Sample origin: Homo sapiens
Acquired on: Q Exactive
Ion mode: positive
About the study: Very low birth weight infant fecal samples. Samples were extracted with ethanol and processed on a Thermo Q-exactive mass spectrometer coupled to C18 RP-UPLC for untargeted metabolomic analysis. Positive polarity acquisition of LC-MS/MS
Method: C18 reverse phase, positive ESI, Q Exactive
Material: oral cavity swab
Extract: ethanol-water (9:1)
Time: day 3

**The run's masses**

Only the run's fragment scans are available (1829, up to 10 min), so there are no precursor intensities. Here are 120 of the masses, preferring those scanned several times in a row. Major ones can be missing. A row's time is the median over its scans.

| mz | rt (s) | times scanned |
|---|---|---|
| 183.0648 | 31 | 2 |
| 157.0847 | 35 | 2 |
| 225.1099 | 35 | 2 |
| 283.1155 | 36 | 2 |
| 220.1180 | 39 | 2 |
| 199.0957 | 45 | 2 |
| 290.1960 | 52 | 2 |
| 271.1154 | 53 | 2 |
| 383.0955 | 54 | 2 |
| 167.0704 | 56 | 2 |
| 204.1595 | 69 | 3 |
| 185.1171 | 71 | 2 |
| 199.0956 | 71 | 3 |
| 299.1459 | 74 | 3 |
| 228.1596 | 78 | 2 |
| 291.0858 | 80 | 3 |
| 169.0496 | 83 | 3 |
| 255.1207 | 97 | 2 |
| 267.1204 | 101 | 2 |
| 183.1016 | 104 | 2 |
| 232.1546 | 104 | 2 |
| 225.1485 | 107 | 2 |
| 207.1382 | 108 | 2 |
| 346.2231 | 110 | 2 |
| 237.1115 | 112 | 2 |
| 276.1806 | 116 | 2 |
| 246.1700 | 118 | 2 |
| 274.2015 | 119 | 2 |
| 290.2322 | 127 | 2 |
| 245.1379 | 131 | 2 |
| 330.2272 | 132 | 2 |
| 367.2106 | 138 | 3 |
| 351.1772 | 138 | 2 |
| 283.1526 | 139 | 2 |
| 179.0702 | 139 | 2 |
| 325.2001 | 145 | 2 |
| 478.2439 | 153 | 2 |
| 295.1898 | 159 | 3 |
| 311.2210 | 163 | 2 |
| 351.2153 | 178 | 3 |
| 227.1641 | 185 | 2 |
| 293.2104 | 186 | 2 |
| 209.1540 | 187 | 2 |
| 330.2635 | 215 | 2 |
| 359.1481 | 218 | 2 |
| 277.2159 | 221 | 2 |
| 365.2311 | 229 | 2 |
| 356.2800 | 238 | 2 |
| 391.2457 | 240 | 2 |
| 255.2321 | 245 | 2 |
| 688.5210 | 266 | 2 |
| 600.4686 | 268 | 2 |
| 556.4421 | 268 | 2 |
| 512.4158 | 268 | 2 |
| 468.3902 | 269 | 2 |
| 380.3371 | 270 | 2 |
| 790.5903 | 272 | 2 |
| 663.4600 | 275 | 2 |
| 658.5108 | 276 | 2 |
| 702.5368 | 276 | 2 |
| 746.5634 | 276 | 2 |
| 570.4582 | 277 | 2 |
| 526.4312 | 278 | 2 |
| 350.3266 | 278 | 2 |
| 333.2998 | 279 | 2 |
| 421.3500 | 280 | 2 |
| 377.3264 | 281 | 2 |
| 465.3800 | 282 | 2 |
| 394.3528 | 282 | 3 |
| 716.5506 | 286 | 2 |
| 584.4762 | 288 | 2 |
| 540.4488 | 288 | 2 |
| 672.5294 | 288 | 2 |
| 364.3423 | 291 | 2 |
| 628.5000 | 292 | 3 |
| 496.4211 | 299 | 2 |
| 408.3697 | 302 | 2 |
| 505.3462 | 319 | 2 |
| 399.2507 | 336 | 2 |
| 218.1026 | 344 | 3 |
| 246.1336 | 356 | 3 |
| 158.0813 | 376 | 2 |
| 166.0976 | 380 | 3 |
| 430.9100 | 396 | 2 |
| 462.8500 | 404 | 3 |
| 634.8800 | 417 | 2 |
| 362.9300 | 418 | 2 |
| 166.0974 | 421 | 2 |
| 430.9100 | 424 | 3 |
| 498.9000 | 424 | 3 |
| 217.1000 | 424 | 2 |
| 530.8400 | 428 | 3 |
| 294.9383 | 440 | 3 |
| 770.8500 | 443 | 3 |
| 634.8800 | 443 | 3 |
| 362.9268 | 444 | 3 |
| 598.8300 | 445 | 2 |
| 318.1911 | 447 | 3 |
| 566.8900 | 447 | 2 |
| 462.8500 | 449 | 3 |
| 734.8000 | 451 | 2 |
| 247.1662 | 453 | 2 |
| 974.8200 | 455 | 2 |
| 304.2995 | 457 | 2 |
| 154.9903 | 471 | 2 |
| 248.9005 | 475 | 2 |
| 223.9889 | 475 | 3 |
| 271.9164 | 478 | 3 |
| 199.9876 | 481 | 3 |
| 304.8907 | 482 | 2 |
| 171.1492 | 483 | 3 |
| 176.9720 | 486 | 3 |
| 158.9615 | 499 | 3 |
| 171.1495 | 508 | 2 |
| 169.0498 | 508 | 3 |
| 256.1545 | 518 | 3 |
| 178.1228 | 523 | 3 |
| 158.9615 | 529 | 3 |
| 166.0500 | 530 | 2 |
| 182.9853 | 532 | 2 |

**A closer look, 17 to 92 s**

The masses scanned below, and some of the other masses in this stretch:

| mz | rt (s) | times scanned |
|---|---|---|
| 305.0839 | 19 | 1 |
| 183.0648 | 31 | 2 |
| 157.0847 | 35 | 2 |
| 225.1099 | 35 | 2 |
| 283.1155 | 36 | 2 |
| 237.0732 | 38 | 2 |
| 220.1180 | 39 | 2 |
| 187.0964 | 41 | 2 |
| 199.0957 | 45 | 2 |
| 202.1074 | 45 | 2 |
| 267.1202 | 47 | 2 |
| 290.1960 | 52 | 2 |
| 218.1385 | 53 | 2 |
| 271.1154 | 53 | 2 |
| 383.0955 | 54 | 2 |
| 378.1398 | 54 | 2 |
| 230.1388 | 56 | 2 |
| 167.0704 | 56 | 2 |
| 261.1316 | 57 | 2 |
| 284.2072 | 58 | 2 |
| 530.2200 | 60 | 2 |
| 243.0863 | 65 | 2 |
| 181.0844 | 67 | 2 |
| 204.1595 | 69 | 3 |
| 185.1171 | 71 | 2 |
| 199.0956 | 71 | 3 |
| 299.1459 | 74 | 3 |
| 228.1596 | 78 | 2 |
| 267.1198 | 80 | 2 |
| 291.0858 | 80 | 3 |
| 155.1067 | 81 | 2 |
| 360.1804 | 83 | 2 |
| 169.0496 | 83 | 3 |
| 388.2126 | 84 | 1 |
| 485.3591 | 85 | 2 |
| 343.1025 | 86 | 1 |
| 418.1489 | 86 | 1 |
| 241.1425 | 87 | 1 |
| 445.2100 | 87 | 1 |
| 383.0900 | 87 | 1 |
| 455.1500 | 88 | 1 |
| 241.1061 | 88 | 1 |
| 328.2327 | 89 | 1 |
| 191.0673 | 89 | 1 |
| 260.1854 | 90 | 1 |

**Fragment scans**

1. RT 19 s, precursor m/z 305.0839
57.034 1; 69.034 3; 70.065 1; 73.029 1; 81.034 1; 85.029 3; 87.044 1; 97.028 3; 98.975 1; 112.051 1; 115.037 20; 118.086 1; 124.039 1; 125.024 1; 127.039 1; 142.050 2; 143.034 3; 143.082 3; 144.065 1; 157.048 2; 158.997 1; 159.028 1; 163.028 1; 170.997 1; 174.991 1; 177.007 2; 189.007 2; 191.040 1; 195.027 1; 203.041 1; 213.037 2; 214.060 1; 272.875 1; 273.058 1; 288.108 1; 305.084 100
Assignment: Likely formula C10H18O9 ([M+Na]+, ion C10H18NaO9+).
Peaks:
- 305.084: C10H18NaO9+ (precursor)
- 213.037: C7H10NaO6+ (loss of C3H8O3)
- 159.028: C6H7O5+
- 157.048: C5H10NaO4+ (loss of C5H8O5)
- 143.034: C6H7O4+
- 127.039: C6H7O3+
- 115.037: C3H8NaO3+ (loss of C7H10O6)
- 97.028: C5H5O2+
- 85.029: C4H5O2+
- 81.034: C5H5O+
- 69.034: C4H5O+
- 57.034: C3H5O+

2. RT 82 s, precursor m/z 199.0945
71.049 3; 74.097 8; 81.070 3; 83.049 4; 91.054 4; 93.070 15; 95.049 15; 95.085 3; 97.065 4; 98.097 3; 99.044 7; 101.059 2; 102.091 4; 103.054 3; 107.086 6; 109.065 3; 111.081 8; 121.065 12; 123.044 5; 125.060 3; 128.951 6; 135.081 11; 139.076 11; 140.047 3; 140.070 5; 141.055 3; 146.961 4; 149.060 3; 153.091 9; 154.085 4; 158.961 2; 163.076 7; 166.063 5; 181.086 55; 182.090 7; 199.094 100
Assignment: Fragments with one fitting formula: 141.055 C7H9O3+, 125.060 C7H9O2+, 123.044 C7H7O2+. Formula: undetermined. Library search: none.

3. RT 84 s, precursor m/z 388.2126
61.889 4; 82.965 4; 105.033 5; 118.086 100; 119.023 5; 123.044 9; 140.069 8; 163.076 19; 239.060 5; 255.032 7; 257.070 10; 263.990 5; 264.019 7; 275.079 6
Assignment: Best ion formula, uncertain: C22H30NO5+. A better scan would help confirm this.
Peaks:
- 163.076: C10H11O2+
- 123.044: C7H7O2+
- 118.086: C5H12NO2+
- 105.033: C7H5O+

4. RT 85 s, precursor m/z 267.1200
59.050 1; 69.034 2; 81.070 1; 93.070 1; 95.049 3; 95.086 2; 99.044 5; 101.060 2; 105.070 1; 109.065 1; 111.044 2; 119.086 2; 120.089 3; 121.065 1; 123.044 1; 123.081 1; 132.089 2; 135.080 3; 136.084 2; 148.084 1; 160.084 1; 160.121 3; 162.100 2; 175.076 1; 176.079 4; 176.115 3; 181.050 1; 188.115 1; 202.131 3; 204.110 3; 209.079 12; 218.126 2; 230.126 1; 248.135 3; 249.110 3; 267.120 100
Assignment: Best ion formula, uncertain: C12H20NaO5+.
Peaks:
- 267.120: C12H20NaO5+ (precursor)
- 249.110: C12H18NaO4+ (loss of H2O)
- 209.079: C9H14NaO4+ (loss of C3H6O)
- 175.076: C11H11O2+
- 135.080: C9H11O+
- 123.081: C8H11O+ (loss of C4H9NaO4)
- 123.044: C7H7O2+
- 121.065: C8H9O+
- 119.086: C9H11+
- 111.044: C6H7O2+ (loss of C6H13NaO3)
- 109.065: C7H9O+ (loss of C5H11NaO4)
- 105.070: C8H9+
- 101.060: C5H9O2+ (loss of C7H11NaO3)
- 99.044: C5H7O2+ (loss of C7H13NaO3)
- 95.086: C7H11+ (loss of C5H9NaO5)
- 95.049: C6H7O+ (loss of C6H13NaO4)
- 93.070: C7H9+ (loss of C5H11NaO5)
- 81.070: C6H9+ (loss of C6H11NaO5)
- 69.034: C4H5O+ (loss of C8H15NaO4)
- 59.050: C3H7O+

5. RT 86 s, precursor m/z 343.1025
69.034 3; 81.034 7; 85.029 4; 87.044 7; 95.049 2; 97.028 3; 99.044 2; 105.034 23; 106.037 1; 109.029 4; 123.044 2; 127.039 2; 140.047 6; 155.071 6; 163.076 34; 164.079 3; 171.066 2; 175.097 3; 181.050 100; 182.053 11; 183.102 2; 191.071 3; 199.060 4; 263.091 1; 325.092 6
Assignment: [M+H-H2O]+ of C15H20O10; a weak lead is COc1cc(C(=O)OCC2OC(O)C(O)C(O)C2O)cc(OC)c1O or something close to it. Likely class: Tannins.
Peaks:
- 325.092: C15H17O8+ (loss of H2O)
- 181.050: C9H9O4+ (loss of C6H10O5)
- 163.076: C10H11O2+ (loss of C5H8O7)
- 155.071: C8H11O3+ (loss of C7H8O6)
- 109.029: C6H5O2+
- 105.034: C7H5O+
- 87.044: C4H7O2+
- 85.029: C4H5O2+
- 81.034: C5H5O+

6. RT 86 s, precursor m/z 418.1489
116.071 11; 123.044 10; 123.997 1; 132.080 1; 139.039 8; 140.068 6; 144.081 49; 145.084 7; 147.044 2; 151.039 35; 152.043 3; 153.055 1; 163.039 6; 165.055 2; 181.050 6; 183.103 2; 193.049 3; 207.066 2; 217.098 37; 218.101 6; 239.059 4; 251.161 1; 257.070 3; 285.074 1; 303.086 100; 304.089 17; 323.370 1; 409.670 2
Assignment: Likely formula C21H23NO8 ([M+H]+, ion C21H24NO8+).
Peaks:
- 303.086: C16H15O6+ (loss of C5H9NO2)
- 181.050: C9H9O4+
- 163.039: C9H7O3+
- 151.039: C8H7O3+
- 144.081: C10H10N+
- 139.039: C7H7O3+
- 123.044: C7H7O2+
- 116.071: C5H10NO2+
Candidates for C21H23NO8 [M+H]+, with the chance of each:
- O=C(O)C1CCCN1Cc1c(O)cc(O)c2c1OC(c1ccc(O)c(O)c1)C(O)C2 (in silico) (0.16)
- not listed (0.84)

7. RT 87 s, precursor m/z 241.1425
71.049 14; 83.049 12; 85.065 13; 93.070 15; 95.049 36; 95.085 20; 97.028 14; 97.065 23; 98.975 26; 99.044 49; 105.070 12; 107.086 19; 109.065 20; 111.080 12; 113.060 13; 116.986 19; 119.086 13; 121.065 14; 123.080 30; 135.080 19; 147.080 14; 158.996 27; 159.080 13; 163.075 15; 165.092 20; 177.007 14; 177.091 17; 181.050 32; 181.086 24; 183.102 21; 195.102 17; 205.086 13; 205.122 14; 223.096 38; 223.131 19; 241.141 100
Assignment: Losses from the precursor: H2O to 223.131, 2 H2O to 205.122, C2H6O to 195.102, C6H10O4 to 95.085. Fragments with one fitting formula: 123.080 C8H11O+, 121.065 C8H9O+, 119.086 C9H11+, 113.060 C6H9O2+, 109.065 C7H9O+, 107.086 C8H11+, 105.070 C8H9+, 99.044 C5H7O2+, 97.065 C6H9O+, 97.028 C5H5O2+, 95.085 C7H11+, 95.049 C6H7O+, 93.070 C7H9+, 85.065 C5H9O+, 83.049 C5H7O+, 71.049 C4H7O+. Formula: undetermined. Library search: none.

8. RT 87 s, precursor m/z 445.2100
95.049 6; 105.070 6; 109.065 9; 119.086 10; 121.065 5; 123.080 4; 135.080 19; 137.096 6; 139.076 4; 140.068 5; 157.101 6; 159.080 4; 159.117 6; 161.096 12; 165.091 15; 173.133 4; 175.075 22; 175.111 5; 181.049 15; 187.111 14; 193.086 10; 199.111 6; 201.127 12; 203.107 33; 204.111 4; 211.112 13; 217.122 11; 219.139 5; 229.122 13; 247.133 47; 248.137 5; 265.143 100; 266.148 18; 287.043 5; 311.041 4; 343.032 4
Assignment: Likely dihydrophaseic acid 4-O-glucoside, CC(C=CC1(O)C2(C)COC1(C)CC(OC1OC(CO)C(O)C(O)C1O)C2)=CC(=O)O or a close isomer (C21H32O10, [M+H]+).
Peaks:
- 265.143: C15H21O4+ (loss of C6H12O6)
- 247.133: C15H19O3+ (loss of C6H14O7)
- 229.122: C15H17O2+
- 219.139: C14H19O2+
- 217.122: C14H17O2+
- 211.112: C15H15O+
- 203.107: C13H15O2+
- 201.127: C14H17O+
- 199.111: C14H15O+
- 193.086: C11H13O3+
- 187.111: C13H15O+
- 181.049: C9H9O4+
- 175.111: C12H15O+
- 175.075: C11H11O2+
- 165.091: C10H13O2+
- 161.096: C11H13O+
- 159.117: C12H15+
- 157.101: C12H13+
- 137.096: C9H13O+
- 135.080: C9H11O+
- 121.065: C8H9O+
- 119.086: C9H11+
- 109.065: C7H9O+
- 105.070: C8H9+
- 95.049: C6H7O+

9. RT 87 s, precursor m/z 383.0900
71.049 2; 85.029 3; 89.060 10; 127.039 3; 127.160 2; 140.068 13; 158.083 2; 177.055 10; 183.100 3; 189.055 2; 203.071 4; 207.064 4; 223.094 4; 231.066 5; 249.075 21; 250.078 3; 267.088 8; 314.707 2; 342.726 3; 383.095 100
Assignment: Fragments with one fitting formula: 127.039 C6H7O3+, 89.060 C4H9O2+, 85.029 C4H5O2+, 71.049 C4H7O+. Often a marker: 89.060 (polyethylene glycol unit); isomers are possible. Formula: undetermined. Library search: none.

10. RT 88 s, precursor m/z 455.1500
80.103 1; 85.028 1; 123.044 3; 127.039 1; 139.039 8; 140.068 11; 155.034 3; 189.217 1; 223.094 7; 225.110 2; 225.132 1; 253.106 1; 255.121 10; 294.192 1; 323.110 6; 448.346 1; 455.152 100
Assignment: Fragments with one fitting formula: 155.034 C7H7O4+, 127.039 C6H7O3+, 123.044 C7H7O2+, 85.028 C4H5O2+. Formula: undetermined. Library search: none.

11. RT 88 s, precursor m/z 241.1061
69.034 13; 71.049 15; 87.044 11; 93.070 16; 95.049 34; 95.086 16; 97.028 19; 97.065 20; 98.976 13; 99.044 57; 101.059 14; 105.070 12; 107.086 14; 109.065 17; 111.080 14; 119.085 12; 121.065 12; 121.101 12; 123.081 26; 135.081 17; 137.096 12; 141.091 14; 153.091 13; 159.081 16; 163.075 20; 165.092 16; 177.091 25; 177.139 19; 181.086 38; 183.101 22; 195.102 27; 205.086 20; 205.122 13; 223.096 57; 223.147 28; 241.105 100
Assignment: Losses from the precursor: H2O to 223.096, C2H4O2 to 181.086, CH2O2 + H2O to 177.091, C6H10O4 to 95.049. Tentative formulas, best first: C12H17O5+ 0.89. Top candidate: [M+H]+ of C12H16O5. Assuming C12H17O5+: peaks explained: 223.096 C12H15O4+, 205.086 C12H13O3+, 195.102 C11H15O3+, 183.101 C10H15O3+, 181.086 C10H13O3+, 177.091 C11H13O2+, 165.092 C10H13O2+, 163.075 C10H11O2+, 159.081 C11H11O+, 153.091 C9H13O2+, 141.091 C8H13O2+, 137.096 C9H13O+, 135.081 C9H11O+, 123.081 C8H11O+, 121.101 C9H13+, 121.065 C8H9O+, 119.085 C9H11+, 111.080 C7H11O+, 109.065 C7H9O+, 107.086 C8H11+, 105.070 C8H9+, 101.059 C5H9O2+, 99.044 C5H7O2+, 97.065 C6H9O+, 97.028 C5H5O2+, 95.086 C7H11+, 95.049 C6H7O+, 93.070 C7H9+, 87.044 C4H7O2+, 71.049 C4H7O+, 69.034 C4H5O+. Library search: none.

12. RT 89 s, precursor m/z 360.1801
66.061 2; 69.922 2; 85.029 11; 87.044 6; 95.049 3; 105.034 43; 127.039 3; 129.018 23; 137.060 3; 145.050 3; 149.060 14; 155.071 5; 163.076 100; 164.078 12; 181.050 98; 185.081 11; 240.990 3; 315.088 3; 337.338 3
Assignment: Likely formula C20H22O5 ([M+NH4]+, ion C20H26NO5+). Likely class: Benzene and substituted derivatives.
Peaks:
- 185.081: C9H13O4+ (loss of C11H13NO)
- 181.050: C9H9O4+ (loss of C11H17NO)
- 163.076: C10H11O2+ (loss of C10H15NO3)
- 155.071: C8H11O3+
- 149.060: C9H9O2+
- 129.018: C5H5O4+
- 105.034: C7H5O+
- 87.044: C4H7O2+
- 85.029: C4H5O2+

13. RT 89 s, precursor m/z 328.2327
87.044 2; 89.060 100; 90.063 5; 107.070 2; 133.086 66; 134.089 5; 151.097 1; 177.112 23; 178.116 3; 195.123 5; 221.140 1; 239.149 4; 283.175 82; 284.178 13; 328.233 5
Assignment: [M+NH4]+ of C14H30O7; best candidate, uncertain: CCOCCOCCOCCOCCOCCOCCO. Likely class: Organooxygen compounds.
Peaks:
- 328.233: C14H34NO7+ (precursor)
- 283.175: C12H27O7+ (loss of C2H7N)
- 239.149: C10H23O6+ (loss of C4H11NO)
- 195.123: C8H19O5+ (loss of C6H15NO2)
- 177.112: C8H17O4+
- 133.086: C6H13O3+
- 89.060: C4H9O2+
Candidates for C14H30O7 [M+NH4]+, with the chance of each:
- CCOCCOCCOCCOCCOCCOCCO (0.63)
- not listed (0.37)

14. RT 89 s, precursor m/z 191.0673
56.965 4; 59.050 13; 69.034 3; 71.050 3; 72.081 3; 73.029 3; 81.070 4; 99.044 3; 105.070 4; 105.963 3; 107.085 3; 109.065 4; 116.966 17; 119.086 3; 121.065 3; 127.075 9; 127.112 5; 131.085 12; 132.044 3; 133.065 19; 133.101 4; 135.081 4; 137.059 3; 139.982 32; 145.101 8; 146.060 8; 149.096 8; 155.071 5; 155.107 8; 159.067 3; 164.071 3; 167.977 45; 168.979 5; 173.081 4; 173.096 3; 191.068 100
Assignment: Fragments with one fitting formula: 155.071 C8H11O3+, 135.081 C9H11O+, 127.075 C7H11O2+, 119.086 C9H11+, 109.065 C7H9O+, 107.085 C8H11+, 105.070 C8H9+, 81.070 C6H9+, 73.029 C3H5O2+, 71.050 C4H7O+, 69.034 C4H5O+, 59.050 C3H7O+. Formula: undetermined. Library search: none.

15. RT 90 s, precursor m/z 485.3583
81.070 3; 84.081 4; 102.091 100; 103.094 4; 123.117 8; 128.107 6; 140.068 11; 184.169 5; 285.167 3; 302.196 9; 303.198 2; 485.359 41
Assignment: [M+H]+ of C26H48N2O6, probably CC1(C)CC(OC(=O)CCC(=O)OC2CC(C)(C)N(CCO)C(C)(C)C2)CC(C)(C)N1CCO. Likely class: Piperidines.
Peaks:
- 485.359: C26H49N2O6+ (precursor)
- 302.196: C15H28NO5+ (*OC(=O)CCC(=O)OC1CC(C)(C)N(CCO)C(C)(C)C1)
- 184.169: C11H22NO+ (*C1CC(C)(C)N(CCO)C(C)(C)C1)
- 128.107: C7H14NO+
- 123.117: C9H15+
- 102.091: C5H12NO+
- 84.081: C5H10N+ tetrahydropyridinium (piperidine type)
Candidates for C26H48N2O6 [M+H]+, with the chance of each:
- CC1(C)CC(OC(=O)CCC(=O)OC2CC(C)(C)N(CCO)C(C)(C)C2)CC(C)(C)N1CCO (0.72)
- CCON1C(C)(C)CC(OC(=O)CCC(=O)OC2CC(C)(C)N(OCC)C(C)(C)C2)CC1(C)C (0.04)
- not listed (0.24)

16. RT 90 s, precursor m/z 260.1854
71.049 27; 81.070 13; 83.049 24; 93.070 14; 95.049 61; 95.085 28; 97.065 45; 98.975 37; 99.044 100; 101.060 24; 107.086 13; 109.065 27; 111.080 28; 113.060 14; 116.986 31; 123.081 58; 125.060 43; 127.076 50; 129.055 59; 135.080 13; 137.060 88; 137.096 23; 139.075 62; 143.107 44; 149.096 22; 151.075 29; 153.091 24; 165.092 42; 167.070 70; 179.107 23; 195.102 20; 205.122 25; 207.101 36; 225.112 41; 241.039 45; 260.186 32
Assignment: Likely formula C13H22O4 ([M+NH4]+, ion C13H26NO4+). A better scan would help confirm this.
Peaks:
- 260.186: C13H26NO4+ (precursor)
- 179.107: C11H15O2+
- 165.092: C10H13O2+
- 149.096: C10H13O+
- 143.107: C8H15O2+ (loss of C5H11NO2)
- 139.075: C8H11O2+
- 137.096: C9H13O+
- 137.060: C8H9O2+
- 135.080: C9H11O+
- 129.055: C6H9O3+ (loss of C7H17NO)
- 127.076: C7H11O2+ (loss of C6H15NO2)
- 125.060: C7H9O2+
- 123.081: C8H11O+
- 113.060: C6H9O2+ (loss of C7H17NO2)
- 111.080: C7H11O+ (loss of C6H15NO3)
- 109.065: C7H9O+
- 107.086: C8H11+
- 101.060: C5H9O2+ (loss of C8H17NO2)
- 99.044: C5H7O2+ (loss of C8H19NO2)
- 97.065: C6H9O+ (loss of C7H17NO3)
- 95.085: C7H11+ (loss of C6H15NO4)
- 95.049: C6H7O+
- 93.070: C7H9+
- 83.049: C5H7O+ (loss of C8H19NO3)
- 81.070: C6H9+ (loss of C7H17NO4)
- 71.049: C4H7O+ (loss of C9H19NO3)

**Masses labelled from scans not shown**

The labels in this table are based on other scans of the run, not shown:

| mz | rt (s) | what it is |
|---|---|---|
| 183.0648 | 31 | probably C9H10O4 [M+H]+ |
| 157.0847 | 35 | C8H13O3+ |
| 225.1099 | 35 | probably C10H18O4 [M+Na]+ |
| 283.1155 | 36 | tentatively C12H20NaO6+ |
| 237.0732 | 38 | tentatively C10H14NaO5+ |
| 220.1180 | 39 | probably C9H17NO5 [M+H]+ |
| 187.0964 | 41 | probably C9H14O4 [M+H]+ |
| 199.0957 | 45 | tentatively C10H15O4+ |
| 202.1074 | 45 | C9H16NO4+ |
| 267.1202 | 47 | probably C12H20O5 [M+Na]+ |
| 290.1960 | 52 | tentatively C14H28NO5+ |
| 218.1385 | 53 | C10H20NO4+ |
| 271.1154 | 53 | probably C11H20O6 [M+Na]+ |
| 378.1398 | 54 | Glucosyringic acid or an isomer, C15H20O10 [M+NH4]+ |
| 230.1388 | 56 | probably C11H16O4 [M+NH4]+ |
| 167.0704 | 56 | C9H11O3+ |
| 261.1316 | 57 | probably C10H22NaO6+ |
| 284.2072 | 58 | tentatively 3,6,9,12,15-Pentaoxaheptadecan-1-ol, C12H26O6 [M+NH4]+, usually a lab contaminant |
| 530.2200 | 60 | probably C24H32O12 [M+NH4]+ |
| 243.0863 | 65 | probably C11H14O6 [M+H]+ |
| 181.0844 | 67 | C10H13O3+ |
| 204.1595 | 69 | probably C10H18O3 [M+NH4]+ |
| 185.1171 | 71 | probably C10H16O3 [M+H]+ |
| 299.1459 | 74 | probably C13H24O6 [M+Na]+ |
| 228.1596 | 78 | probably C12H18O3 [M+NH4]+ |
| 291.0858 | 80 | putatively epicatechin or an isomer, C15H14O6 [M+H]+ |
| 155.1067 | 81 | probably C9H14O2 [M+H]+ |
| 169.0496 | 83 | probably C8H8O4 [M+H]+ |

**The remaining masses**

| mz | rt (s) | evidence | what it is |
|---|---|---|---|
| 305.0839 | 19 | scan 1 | probably C10H18O9 [M+Na]+ |
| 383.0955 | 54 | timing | probably [M+Na]+ of the molecule that gives 378.1398 (Glucosyringic acid or an isomer) |
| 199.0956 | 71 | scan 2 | not assigned |
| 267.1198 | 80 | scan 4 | tentatively C12H20NaO5+ |
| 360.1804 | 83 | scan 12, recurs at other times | probably C20H22O5 [M+NH4]+ (perhaps background, or a peak's tail) |
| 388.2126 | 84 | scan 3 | tentatively C22H30NO5+ |
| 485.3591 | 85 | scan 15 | likely CC1(C)CC(OC(=O)CCC(=O)OC2CC(C)(C)N(CCO)C(C)(C)C2)CC(C)(C)N1CCO, C26H48N2O6 [M+H]+, usually a lab contaminant |
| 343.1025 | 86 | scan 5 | tentatively COc1cc(C(=O)OCC2OC(O)C(O)C(O)C2O)cc(OC)c1O or an isomer, C15H20O10 [M+H-H2O]+ |
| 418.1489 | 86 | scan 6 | probably C21H23NO8 [M+H]+ |
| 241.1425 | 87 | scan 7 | not assigned |
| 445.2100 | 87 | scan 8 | likely dihydrophaseic acid 4-O-glucoside or an isomer, C21H32O10 [M+H]+ |
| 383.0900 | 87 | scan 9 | not assigned |
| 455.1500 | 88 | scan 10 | not assigned |
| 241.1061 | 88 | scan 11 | not assigned |
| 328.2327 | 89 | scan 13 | tentatively CCOCCOCCOCCOCCOCCOCCO, C14H30O7 [M+NH4]+, usually a lab contaminant |
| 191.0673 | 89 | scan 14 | not assigned |
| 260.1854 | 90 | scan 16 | probably C13H22O4 [M+NH4]+ |

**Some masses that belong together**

- At 54 s, 2 masses probably come from one molecule, Glucosyringic acid or an isomer (C15H20O10): 378.1398 [M+NH4]+ and 383.0955 [M+Na]+.